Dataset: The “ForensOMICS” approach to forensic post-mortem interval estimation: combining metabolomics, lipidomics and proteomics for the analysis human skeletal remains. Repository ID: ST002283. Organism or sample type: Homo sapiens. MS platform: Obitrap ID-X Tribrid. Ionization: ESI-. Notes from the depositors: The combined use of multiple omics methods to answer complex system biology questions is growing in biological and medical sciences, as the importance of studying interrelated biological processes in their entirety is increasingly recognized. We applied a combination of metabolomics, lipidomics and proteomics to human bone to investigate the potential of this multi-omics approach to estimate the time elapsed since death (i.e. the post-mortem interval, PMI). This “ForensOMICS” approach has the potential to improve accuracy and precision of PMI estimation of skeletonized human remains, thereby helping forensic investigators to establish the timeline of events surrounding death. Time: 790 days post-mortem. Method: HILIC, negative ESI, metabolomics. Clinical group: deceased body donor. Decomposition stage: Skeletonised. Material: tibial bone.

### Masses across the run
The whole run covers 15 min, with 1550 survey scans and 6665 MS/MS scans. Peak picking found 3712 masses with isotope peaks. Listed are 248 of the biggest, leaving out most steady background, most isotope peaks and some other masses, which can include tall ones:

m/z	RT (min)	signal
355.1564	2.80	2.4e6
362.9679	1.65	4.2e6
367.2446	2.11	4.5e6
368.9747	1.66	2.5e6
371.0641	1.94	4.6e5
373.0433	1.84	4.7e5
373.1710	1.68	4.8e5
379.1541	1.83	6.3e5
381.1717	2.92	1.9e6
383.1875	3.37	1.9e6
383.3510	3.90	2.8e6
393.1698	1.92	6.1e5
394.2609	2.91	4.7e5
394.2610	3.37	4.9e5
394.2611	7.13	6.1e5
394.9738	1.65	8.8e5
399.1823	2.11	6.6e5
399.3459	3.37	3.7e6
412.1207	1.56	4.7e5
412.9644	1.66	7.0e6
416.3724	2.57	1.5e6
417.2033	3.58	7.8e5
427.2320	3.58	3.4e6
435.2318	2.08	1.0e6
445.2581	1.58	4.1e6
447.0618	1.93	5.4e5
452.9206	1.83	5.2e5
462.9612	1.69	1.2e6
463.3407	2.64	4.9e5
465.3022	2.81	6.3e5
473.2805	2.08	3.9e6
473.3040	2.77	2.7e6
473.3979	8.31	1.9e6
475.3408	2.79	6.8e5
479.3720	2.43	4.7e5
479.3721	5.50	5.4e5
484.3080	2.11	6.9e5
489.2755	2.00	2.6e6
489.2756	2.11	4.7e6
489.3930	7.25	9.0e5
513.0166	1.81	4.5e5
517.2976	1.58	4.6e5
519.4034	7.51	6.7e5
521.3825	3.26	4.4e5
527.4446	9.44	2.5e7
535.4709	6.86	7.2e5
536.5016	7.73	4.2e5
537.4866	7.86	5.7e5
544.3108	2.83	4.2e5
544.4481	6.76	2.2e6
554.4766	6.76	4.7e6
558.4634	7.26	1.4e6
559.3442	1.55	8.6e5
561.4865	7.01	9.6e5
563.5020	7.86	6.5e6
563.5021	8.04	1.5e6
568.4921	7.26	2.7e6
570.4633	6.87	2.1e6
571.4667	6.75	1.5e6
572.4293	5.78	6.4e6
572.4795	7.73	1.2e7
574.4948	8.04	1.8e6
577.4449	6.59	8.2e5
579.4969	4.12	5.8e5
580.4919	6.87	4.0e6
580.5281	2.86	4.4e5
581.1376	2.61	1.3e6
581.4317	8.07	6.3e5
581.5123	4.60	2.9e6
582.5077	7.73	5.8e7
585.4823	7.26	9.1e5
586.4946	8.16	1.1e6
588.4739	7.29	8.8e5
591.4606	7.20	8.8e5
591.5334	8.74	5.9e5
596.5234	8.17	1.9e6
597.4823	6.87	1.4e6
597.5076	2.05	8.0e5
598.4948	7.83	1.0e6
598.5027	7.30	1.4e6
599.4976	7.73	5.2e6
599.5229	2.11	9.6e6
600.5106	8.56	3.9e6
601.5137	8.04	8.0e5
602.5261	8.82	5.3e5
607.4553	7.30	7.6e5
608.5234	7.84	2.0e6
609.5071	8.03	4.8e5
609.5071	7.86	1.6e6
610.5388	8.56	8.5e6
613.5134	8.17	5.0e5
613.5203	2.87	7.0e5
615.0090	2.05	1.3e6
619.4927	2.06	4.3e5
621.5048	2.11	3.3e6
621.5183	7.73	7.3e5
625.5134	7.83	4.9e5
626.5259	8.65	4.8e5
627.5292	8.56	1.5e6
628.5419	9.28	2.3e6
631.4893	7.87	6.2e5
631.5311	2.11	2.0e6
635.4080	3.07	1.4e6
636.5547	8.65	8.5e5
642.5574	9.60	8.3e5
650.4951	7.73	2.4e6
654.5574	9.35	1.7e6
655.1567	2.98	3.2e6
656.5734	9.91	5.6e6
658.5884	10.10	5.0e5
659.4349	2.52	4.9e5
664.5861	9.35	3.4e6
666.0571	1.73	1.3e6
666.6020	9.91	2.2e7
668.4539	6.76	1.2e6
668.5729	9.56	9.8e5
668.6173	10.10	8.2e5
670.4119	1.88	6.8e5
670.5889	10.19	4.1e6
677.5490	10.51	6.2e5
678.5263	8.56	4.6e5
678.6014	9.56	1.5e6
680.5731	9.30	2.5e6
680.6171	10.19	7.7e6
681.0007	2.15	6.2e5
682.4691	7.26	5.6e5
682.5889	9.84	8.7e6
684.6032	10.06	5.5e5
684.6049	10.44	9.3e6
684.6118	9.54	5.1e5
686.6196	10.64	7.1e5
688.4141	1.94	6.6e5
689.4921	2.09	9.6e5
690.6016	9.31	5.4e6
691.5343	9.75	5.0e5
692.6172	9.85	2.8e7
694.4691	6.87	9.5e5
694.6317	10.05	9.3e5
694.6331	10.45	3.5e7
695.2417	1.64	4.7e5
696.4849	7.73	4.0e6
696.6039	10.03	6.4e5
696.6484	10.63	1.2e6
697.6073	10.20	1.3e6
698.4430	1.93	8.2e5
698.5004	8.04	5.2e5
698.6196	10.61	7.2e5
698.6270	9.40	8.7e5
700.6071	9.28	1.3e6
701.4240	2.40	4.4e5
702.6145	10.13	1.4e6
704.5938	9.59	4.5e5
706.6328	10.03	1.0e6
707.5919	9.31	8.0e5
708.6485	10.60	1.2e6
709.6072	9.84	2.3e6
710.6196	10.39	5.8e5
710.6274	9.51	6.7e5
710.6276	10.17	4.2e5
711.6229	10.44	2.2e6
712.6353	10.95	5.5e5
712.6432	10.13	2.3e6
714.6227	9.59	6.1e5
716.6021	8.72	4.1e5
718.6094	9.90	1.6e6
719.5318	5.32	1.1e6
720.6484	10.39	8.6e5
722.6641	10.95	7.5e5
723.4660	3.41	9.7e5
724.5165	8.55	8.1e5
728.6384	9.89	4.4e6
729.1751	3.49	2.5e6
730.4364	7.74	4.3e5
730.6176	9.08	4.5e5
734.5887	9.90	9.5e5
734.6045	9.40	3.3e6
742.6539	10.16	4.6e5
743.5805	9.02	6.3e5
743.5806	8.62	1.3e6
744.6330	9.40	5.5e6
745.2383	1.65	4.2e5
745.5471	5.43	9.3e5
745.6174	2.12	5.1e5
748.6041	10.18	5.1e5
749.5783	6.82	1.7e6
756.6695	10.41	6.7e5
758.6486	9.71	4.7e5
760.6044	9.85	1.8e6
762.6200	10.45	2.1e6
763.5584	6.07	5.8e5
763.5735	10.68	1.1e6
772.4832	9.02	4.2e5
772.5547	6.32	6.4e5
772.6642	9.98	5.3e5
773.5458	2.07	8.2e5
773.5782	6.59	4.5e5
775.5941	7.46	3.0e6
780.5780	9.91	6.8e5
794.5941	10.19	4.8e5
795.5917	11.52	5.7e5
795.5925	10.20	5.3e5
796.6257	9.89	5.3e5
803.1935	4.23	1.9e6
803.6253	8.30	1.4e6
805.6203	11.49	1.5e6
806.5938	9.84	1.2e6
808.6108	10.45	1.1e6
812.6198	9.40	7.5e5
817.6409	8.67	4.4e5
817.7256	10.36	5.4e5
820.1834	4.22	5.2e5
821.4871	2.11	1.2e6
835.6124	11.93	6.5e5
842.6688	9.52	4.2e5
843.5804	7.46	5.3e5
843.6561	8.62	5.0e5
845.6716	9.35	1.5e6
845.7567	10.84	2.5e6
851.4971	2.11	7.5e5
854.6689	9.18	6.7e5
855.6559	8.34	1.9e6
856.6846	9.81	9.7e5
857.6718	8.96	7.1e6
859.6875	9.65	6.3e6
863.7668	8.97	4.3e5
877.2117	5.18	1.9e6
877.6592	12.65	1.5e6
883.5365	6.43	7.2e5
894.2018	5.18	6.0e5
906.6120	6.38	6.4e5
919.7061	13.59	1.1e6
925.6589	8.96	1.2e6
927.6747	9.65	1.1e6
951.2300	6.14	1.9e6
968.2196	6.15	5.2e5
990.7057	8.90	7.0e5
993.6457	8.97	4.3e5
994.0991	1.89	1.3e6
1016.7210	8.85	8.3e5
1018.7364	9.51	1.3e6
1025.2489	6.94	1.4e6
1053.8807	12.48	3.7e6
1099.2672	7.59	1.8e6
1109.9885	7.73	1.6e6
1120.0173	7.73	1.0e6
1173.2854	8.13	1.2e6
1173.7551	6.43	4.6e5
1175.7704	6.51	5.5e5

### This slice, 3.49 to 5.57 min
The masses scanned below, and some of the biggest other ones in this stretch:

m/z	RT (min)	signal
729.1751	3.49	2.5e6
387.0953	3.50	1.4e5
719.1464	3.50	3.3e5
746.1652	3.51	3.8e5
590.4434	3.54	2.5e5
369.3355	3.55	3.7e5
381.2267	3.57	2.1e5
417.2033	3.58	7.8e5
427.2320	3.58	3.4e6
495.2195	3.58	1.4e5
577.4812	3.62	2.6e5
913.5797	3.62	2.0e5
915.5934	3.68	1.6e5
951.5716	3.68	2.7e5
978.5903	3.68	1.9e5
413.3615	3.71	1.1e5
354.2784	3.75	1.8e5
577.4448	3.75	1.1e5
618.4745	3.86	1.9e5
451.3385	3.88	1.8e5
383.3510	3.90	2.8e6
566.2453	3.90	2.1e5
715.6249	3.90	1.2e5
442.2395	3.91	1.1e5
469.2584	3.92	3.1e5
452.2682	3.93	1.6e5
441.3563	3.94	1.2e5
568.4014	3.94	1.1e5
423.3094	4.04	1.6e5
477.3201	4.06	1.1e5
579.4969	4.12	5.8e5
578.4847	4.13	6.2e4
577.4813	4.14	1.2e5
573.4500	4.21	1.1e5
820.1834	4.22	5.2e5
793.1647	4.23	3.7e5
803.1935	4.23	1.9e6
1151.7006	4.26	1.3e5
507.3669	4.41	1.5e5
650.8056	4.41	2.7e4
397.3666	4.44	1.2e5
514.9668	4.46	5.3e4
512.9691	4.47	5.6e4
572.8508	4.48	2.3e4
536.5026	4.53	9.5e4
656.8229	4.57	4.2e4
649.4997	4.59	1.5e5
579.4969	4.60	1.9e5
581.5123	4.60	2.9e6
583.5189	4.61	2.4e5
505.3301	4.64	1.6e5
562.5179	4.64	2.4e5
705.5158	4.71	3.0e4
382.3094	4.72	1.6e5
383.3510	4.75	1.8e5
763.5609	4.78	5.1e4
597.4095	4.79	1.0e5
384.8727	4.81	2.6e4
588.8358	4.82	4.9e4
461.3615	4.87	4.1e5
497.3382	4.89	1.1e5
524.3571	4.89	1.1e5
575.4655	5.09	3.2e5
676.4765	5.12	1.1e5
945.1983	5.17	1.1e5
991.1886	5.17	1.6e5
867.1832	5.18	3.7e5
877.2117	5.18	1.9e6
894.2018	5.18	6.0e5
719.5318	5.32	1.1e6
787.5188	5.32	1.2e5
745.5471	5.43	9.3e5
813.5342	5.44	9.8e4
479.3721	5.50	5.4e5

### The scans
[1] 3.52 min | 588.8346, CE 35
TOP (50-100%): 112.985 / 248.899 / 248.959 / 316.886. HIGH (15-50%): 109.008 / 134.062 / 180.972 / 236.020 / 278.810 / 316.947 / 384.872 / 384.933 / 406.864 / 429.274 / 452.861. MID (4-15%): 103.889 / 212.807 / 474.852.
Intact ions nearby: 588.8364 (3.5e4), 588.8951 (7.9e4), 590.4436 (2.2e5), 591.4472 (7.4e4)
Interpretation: Reads as inorganic or metal-containing ion. Confidence 0.80. The spectrum may be mixed.

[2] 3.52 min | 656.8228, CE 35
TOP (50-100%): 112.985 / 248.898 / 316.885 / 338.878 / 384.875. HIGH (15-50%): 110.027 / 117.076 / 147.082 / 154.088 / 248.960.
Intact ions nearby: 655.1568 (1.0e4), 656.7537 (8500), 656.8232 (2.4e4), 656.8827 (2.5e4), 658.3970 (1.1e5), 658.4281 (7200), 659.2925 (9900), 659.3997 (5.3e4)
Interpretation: Reads as inorganic or metal-containing ion. Confidence 0.80. The spectrum may be mixed.

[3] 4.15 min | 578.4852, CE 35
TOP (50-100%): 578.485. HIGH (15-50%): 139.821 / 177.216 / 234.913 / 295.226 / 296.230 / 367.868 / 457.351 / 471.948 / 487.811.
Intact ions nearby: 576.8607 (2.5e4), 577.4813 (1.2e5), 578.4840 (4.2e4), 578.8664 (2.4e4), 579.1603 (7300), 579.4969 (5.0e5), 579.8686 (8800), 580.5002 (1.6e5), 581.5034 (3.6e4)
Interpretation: Best ion formula, uncertain: C36H65O5-. The selected precursor is its M+1 isotope peak.

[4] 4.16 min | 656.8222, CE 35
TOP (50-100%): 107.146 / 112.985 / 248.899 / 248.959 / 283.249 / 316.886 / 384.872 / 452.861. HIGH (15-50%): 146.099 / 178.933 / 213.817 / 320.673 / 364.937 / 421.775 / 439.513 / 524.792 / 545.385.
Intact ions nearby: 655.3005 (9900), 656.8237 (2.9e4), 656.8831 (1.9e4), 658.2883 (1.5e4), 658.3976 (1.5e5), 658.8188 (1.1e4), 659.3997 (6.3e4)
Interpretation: Reads as inorganic or metal-containing ion. Confidence 0.65.

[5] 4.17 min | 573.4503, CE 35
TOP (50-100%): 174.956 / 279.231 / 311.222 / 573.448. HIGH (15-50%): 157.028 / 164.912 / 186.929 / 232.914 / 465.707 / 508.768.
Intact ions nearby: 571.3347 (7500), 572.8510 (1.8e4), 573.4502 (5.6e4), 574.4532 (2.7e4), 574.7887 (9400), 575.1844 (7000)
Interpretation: The ion is C36H61O5-. A better scan would help confirm this.

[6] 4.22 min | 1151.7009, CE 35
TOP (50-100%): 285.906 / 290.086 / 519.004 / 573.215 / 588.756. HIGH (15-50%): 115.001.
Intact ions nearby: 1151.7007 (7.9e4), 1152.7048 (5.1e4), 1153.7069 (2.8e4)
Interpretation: Best ion formula, uncertain: C57H103N2O21-. Some main peaks are unassigned, so the spectrum may be mixed.

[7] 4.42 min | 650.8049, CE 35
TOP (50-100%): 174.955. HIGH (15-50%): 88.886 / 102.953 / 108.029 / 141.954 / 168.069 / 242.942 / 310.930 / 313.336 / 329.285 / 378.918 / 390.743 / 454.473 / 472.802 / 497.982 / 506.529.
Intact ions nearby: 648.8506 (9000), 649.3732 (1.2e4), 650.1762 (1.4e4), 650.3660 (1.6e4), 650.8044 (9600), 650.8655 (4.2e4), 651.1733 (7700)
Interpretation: Reads as inorganic or metal-containing ion. Confidence 0.65. The spectrum may be mixed.

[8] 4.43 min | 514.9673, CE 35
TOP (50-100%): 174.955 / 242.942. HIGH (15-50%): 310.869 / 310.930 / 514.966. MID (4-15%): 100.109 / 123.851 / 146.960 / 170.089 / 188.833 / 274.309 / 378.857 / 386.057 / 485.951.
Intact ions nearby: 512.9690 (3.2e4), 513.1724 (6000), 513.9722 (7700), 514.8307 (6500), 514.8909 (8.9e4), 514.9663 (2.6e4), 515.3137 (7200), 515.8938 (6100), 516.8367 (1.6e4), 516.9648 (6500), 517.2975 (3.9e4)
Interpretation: Reads as inorganic or metal-containing ion. Confidence 0.80. The spectrum may be mixed.

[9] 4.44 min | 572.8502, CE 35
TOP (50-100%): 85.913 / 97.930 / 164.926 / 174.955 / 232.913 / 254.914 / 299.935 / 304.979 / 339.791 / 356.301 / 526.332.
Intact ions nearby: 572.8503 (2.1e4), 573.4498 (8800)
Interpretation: Reads as inorganic or metal-containing ion. Confidence 0.65.

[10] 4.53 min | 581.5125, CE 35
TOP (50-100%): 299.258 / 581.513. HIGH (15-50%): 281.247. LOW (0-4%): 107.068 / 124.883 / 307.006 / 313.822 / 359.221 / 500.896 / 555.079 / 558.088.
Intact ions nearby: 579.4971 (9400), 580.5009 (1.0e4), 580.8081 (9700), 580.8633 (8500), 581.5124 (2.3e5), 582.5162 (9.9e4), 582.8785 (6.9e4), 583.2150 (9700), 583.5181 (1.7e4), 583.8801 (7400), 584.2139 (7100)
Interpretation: C36H69O5-; most likely C36H70O5 as [M-H]-. No structure assigned. Confidence 0.91.
Structure candidates for C36H70O5 [M-H]-, most likely first:
  12-(7-hydroxyoctadecanoyloxy)octadecanoic acid, CCCCCCCCCCCC(O)CCCCCC(=O)OC(CCCCCC)CCCCCCCCCCC(=O)O, p=0.37
  12-(12-hydroxyoctadecanoyloxy)octadecanoic acid, CCCCCCC(O)CCCCCCCCCCC(=O)OC(CCCCCC)CCCCCCCCCCC(=O)O, p=0.22
  2-(12-hydroxyoctadecanoyloxy)octadecanoic acid, CCCCCCCCCCCCCCCCC(OC(=O)CCCCCCCCCCC(O)CCCCCC)C(=O)O, p=0.09
  4-(12-hydroxyoctadecanoyloxy)octadecanoic acid, CCCCCCCCCCCCCCC(CCC(=O)O)OC(=O)CCCCCCCCCCC(O)CCCCCC, p=0.09
  2-(18-hydroxyoctadecanoyloxy)octadecanoic acid, CCCCCCCCCCCCCCCCC(OC(=O)CCCCCCCCCCCCCCCCCO)C(=O)O, p=0.04
  not listed, p=0.19
Assigned peaks:
  581.513: precursor
  299.258: C18H35O3-
  281.247: C18H33O2-

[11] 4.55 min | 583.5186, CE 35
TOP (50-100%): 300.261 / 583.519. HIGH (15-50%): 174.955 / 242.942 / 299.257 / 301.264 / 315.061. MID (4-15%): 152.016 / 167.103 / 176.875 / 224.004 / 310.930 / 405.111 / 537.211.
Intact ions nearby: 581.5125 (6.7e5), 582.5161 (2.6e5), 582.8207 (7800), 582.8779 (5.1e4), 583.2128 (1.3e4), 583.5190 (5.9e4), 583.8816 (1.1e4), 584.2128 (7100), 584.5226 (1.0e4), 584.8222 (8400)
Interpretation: Best ion formula, uncertain: C36H69O5-. The selected precursor is its M+2 isotope peak. The spectrum may be mixed.

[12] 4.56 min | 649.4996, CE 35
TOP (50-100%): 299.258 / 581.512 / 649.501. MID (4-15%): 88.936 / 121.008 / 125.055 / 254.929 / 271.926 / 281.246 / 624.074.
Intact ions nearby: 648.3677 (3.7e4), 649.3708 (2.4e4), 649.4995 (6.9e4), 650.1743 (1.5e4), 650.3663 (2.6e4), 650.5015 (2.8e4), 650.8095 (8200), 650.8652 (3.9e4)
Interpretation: Appears at about the same time as scan 10, and together they fit one molecule, C36H70O5, as [M-H]- there and [M-H+HCOONa]- here. That would make the ion C37H70NaO7-.
Assigned peaks:
  649.501: precursor
  299.258: C18H35O3-

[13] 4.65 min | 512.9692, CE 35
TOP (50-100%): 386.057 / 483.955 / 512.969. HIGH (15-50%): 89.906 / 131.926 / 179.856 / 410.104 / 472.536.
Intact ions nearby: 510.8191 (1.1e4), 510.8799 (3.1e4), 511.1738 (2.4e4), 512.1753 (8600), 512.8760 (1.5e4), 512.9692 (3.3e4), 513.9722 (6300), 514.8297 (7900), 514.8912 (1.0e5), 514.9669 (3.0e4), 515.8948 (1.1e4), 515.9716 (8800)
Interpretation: Reads as inorganic or metal-containing ion. Confidence 0.65.

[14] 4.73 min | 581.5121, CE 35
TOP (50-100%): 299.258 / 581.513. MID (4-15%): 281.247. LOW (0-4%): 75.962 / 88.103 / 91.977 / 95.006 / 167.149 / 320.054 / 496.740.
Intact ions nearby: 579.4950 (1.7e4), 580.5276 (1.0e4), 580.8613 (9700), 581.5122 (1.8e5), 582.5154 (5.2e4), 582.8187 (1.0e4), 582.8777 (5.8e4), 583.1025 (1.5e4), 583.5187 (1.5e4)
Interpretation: C36H69O5-; most likely C36H70O5 as [M-H]-. No structure assigned. Confidence 0.90.
Structure candidates for C36H70O5 [M-H]-, most likely first:
  12-(7-hydroxyoctadecanoyloxy)octadecanoic acid, CCCCCCCCCCCC(O)CCCCCC(=O)OC(CCCCCC)CCCCCCCCCCC(=O)O, p=0.39
  12-(12-hydroxyoctadecanoyloxy)octadecanoic acid, CCCCCCC(O)CCCCCCCCCCC(=O)OC(CCCCCC)CCCCCCCCCCC(=O)O, p=0.21
  4-(12-hydroxyoctadecanoyloxy)octadecanoic acid, CCCCCCCCCCCCCCC(CCC(=O)O)OC(=O)CCCCCCCCCCC(O)CCCCCC, p=0.11
  2-(12-hydroxyoctadecanoyloxy)octadecanoic acid, CCCCCCCCCCCCCCCCC(OC(=O)CCCCCCCCCCC(O)CCCCCC)C(=O)O, p=0.06
  2-(18-hydroxyoctadecanoyloxy)octadecanoic acid, CCCCCCCCCCCCCCCCC(OC(=O)CCCCCCCCCCCCCCCCCO)C(=O)O, p=0.04
  not listed, p=0.19
Assigned peaks:
  581.513: precursor
  299.258: C18H35O3-
  281.247: C18H33O2-

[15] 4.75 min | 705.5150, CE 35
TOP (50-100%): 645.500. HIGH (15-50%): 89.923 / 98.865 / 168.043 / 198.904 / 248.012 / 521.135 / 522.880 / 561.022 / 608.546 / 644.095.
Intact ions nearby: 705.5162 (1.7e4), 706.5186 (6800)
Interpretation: sphingomyelin; SM 31:1;O2; C36H73N2O6P; [M+HCOO]-.

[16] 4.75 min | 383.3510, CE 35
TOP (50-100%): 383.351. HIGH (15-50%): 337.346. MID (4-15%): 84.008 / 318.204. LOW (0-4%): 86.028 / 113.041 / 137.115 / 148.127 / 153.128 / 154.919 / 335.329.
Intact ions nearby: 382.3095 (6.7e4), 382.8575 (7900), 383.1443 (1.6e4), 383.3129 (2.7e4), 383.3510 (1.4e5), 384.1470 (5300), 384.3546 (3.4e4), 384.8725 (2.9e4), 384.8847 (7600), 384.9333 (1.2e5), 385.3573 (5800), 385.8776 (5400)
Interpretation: The ion is C24H47O3-. Confidence 0.99.
Assigned peaks:
  383.351: precursor
  337.346: C23H45O- loss of CH2O2
  335.329: C23H43O- loss of CH4O2
  153.128: C10H17O-

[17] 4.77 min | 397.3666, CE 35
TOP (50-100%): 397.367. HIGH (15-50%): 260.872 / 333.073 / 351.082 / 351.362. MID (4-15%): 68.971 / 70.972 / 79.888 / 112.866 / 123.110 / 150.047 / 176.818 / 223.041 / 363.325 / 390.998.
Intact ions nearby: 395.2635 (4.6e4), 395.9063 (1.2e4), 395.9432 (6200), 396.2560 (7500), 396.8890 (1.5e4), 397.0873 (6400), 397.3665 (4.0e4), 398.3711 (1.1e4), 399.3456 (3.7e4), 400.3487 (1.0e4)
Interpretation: Best ion formula, uncertain: C25H49O3-. A better scan would help confirm this. Some main peaks are unassigned, so the spectrum may be mixed.

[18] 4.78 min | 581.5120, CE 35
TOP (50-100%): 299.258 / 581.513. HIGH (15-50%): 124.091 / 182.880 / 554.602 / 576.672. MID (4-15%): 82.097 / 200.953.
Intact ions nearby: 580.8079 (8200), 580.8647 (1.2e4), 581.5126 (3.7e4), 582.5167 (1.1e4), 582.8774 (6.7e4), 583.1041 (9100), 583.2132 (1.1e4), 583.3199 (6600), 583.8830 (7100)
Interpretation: C36H69O5-; most likely C36H70O5 as [M-H]-. No structure assigned. A better scan would help confirm this. Confidence 0.84.
Structure candidates for C36H70O5 [M-H]-, most likely first:
  12-(7-hydroxyoctadecanoyloxy)octadecanoic acid, CCCCCCCCCCCC(O)CCCCCC(=O)OC(CCCCCC)CCCCCCCCCCC(=O)O, p=0.31
  12-(12-hydroxyoctadecanoyloxy)octadecanoic acid, CCCCCCC(O)CCCCCCCCCCC(=O)OC(CCCCCC)CCCCCCCCCCC(=O)O, p=0.17
  4-(12-hydroxyoctadecanoyloxy)octadecanoic acid, CCCCCCCCCCCCCCC(CCC(=O)O)OC(=O)CCCCCCCCCCC(O)CCCCCC, p=0.09
  2-(12-hydroxyoctadecanoyloxy)octadecanoic acid, CCCCCCCCCCCCCCCCC(OC(=O)CCCCCCCCCCC(O)CCCCCC)C(=O)O, p=0.05
  2-(18-hydroxyoctadecanoyloxy)octadecanoic acid, CCCCCCCCCCCCCCCCC(OC(=O)CCCCCCCCCCCCCCCCCO)C(=O)O, p=0.04
  not listed, p=0.34
Assigned peaks:
  581.513: precursor
  299.258: C18H35O3-

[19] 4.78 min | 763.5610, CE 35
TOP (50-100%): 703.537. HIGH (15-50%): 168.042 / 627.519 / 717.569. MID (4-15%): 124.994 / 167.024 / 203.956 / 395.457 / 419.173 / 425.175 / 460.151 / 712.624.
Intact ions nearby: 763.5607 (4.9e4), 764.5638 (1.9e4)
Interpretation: Probably SM 34:1;O3, C39H79N2O7P, as [M+HCOO]-. A better scan would help confirm this. Confidence 0.72.
Assigned peaks:
  703.537: C38H76N2O7P- loss of C2H4O2
  395.457: C28H59-
  203.956: CH3NO9P-
  168.042: C4H11NO4P-

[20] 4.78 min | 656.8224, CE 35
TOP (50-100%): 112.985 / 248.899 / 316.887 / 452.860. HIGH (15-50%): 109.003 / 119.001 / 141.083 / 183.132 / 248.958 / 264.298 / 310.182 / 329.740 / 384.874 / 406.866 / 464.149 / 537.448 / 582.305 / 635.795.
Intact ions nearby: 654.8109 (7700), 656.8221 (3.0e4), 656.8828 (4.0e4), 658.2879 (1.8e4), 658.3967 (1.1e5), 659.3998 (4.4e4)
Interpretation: Reads as inorganic or metal-containing ion. A better scan would help confirm this. Confidence 0.78. The spectrum may be mixed.

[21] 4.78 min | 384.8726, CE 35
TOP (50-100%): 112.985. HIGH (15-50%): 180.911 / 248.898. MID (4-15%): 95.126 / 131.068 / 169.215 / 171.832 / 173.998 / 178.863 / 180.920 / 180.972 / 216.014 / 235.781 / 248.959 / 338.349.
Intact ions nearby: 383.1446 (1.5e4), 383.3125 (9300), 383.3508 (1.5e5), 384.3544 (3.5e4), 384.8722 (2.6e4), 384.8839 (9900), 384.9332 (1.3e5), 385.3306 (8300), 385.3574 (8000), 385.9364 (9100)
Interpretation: Reads as inorganic or metal-containing ion. Confidence 0.80. The spectrum may be mixed.

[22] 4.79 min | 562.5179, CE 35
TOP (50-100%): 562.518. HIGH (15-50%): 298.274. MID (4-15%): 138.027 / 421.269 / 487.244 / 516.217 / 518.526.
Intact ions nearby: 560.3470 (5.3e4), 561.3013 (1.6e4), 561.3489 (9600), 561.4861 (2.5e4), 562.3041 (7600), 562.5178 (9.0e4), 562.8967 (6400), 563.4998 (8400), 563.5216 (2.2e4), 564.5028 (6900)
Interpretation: Best ion formula, uncertain: C36H68NO3-. A better scan would help confirm this. Confidence 0.76.
Assigned peaks:
  562.518: precursor
  518.526: C35H68NO- loss of CO2
  298.274: C18H36NO2-

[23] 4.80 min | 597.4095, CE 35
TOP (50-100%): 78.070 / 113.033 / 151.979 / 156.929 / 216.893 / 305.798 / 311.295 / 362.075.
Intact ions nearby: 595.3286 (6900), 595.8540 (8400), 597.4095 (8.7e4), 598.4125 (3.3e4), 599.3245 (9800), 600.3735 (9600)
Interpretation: Best ion formula, uncertain: C35H58NaO6-. Another ion of the same compound would help confirm this. Some main peaks are unassigned, so the spectrum may be mixed.

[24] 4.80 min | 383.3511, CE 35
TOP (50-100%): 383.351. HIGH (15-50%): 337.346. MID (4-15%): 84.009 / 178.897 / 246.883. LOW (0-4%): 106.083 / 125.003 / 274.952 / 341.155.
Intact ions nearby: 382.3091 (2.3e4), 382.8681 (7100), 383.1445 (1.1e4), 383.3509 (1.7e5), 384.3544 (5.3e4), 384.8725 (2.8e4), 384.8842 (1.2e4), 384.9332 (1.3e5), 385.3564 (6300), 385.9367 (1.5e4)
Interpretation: The ion is C24H47O3-. A better scan would help confirm this. Confidence 0.97.
Assigned peaks:
  383.351: precursor
  337.346: C23H45O- loss of CH2O2

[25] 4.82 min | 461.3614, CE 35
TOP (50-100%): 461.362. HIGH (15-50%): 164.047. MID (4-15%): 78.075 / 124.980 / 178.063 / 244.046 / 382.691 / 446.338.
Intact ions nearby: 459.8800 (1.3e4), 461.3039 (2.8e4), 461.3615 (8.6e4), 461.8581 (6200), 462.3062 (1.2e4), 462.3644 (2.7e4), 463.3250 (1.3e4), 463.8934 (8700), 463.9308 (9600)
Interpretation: Tentatively CC(=O)C12OC(C)(CCCC(C)CCCC(C)CCCC(C)C)CCC1(O)C(=O)C(C)=C2C or a related isomer (C29H50O4, [M-H]-). Confidence 0.60.

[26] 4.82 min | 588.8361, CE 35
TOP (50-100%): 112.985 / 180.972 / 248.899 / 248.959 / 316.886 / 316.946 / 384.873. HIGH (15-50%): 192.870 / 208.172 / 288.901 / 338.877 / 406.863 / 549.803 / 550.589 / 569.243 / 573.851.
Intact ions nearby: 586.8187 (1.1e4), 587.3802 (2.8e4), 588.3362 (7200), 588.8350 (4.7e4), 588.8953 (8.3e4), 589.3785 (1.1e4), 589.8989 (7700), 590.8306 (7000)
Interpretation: Reads as inorganic or metal-containing ion. Confidence 0.80. The spectrum may be mixed.

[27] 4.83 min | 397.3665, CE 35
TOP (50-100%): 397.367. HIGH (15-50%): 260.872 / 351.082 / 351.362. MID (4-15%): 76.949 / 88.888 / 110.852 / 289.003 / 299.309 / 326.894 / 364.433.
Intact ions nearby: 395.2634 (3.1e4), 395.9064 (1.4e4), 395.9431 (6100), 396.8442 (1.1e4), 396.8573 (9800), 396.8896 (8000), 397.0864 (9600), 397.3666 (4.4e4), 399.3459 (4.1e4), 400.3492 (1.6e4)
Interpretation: Best ion formula, uncertain: C25H49O3-. A better scan would help confirm this. Some main peaks are unassigned, so the spectrum may be mixed.

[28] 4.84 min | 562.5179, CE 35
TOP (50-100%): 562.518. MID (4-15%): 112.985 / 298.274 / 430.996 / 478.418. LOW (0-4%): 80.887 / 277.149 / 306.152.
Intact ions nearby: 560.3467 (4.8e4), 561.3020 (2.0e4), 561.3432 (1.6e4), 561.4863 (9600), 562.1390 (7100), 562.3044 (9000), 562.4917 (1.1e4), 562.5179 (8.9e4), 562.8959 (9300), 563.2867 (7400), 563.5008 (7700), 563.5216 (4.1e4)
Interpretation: Best ion formula, uncertain: C36H68NO3-. A better scan would help confirm this.

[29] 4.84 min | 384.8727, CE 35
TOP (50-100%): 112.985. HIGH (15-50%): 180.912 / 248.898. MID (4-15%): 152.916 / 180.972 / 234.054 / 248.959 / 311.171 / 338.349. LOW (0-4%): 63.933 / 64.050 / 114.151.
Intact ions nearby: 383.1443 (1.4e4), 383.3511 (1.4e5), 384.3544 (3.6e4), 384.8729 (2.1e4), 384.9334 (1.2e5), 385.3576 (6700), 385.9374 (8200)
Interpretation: Reads as inorganic or metal-containing ion. Confidence 0.80. The spectrum may be mixed.

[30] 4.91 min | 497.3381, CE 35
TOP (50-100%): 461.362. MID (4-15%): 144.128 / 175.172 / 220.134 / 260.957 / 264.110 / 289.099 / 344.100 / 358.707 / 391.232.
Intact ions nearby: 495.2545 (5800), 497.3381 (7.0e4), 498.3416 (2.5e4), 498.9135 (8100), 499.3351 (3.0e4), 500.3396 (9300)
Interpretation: Appears at about the same time as scan 25, and the two masses fit one molecule, C29H50O4, as [M-H]- there and [M+Cl]- here. The ion is then C29H50ClO4-.
Assigned peaks:
  461.362: C29H49O4- loss of HCl

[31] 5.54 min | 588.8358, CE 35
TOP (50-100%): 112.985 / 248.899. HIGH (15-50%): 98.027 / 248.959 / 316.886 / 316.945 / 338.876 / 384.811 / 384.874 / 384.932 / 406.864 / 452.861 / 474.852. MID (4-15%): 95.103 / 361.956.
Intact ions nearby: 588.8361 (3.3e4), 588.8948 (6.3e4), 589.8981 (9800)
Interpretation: Reads as inorganic or metal-containing ion. Confidence 0.80. The spectrum may be mixed.

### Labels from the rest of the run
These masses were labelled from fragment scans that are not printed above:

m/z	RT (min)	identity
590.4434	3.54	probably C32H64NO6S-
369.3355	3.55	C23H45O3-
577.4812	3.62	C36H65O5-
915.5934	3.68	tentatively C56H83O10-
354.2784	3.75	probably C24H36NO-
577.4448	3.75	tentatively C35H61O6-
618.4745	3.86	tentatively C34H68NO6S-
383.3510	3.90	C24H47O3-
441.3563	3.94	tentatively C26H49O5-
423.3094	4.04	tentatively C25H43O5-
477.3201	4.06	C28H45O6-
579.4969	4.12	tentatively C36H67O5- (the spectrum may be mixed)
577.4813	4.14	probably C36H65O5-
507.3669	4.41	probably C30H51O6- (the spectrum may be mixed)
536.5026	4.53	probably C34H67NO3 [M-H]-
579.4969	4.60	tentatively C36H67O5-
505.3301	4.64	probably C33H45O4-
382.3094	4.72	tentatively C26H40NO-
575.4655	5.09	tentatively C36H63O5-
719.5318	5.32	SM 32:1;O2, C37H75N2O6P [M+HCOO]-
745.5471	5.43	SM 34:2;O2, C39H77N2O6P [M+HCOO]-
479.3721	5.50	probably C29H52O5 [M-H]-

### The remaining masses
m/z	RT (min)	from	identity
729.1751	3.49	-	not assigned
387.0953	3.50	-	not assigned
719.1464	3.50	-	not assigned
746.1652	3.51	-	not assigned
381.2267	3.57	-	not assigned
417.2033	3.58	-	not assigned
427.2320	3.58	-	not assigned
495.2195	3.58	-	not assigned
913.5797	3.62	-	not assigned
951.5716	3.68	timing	probably [M+Cl]- of the molecule that gives 915.5934 (tentatively C56H84O10)
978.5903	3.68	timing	probably [M+NO3]- of the molecule that gives 915.5934 (tentatively C56H84O10)
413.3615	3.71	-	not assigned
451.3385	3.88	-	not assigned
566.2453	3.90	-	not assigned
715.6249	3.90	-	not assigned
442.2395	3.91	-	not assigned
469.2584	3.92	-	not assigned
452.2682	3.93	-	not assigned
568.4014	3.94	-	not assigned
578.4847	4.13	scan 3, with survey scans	probably an isotope peak of 577.4813
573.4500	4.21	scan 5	probably C36H61O5-
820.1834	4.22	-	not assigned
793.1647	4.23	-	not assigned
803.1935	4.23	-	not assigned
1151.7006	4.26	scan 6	tentatively C57H103N2O21- (the spectrum may be mixed)
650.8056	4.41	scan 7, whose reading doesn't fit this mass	not assigned
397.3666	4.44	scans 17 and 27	tentatively C25H49O3- (the spectrum may be mixed)
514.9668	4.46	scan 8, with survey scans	probably an isotope peak of 512.9691
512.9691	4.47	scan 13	probably an inorganic or metal-containing ion
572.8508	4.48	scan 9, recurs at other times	probably an inorganic or metal-containing ion (perhaps background, or a peak's tail)
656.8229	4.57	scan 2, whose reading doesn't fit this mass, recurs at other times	not assigned (perhaps background, or a peak's tail)
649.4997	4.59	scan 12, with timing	probably [M-H+HCOONa]- of the molecule that gives 581.5123 (C36H70O5)
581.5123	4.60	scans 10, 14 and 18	probably C36H70O5 [M-H]-
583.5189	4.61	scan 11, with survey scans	probably an isotope peak of 581.5123
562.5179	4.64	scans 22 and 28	tentatively C36H68NO3-
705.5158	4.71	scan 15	SM 31:1;O2, C36H73N2O6P [M+HCOO]-
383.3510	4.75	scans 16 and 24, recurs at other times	C24H47O3- (perhaps background, or a peak's tail)
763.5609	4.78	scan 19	likely SM 34:1;O3, C39H79N2O7P [M+HCOO]-
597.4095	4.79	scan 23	tentatively C35H58NaO6- (the spectrum may be mixed)
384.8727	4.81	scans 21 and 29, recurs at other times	probably an inorganic or metal-containing ion (perhaps background, or a peak's tail)
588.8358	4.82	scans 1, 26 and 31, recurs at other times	probably an inorganic or metal-containing ion (perhaps background, or a peak's tail)
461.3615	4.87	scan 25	tentatively CC(=O)C12OC(C)(CCCC(C)CCCC(C)CCCC(C)C)CCC1(O)C(=O)C(C)=C2C or an isomer, C29H50O4 [M-H]-
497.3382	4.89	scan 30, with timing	probably [M+Cl]- of the molecule that gives 461.3615 (C29H50O4)
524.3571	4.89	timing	probably [M+NO3]- of the molecule that gives 461.3615 (C29H50O4)
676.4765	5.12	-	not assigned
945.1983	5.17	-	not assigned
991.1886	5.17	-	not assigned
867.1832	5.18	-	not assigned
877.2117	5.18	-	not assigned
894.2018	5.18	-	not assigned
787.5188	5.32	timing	probably [M+HCOO+HCOONa]- of the molecule that gives 719.5318 (SM 32:1;O2)
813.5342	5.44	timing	probably [M+HCOO+HCOONa]- of the molecule that gives 745.5471 (SM 34:2;O2)

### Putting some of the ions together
- At 3.68 min, 3 masses probably come from one molecule, C56H84O10: 915.5934 [M-H]-, 951.5716 [M+Cl]- and 978.5903 [M+NO3]-.
- At 4.60 min, 2 masses probably come from one molecule, C36H70O5: 581.5123 [M-H]- and 649.4997 [M-H+HCOONa]-.
- At 4.87 min, 3 masses probably come from one molecule, tentatively CC(=O)C12OC(C)(CCCC(C)CCCC(C)CCCC(C)C)CCC1(O)C(=O)C(C)=C2C or an isomer (C29H50O4): 461.3615 [M-H]-, 497.3382 [M+Cl]- and 524.3571 [M+NO3]-.
- At 5.32 min, 2 masses probably come from one molecule, SM 32:1;O2 (C37H75N2O6P): 719.5318 [M+HCOO]- and 787.5188 [M+HCOO+HCOONa]-.
- At 5.43 min, 2 masses probably come from one molecule, SM 34:2;O2 (C39H77N2O6P): 745.5471 [M+HCOO]- and 813.5342 [M+HCOO+HCOONa]-.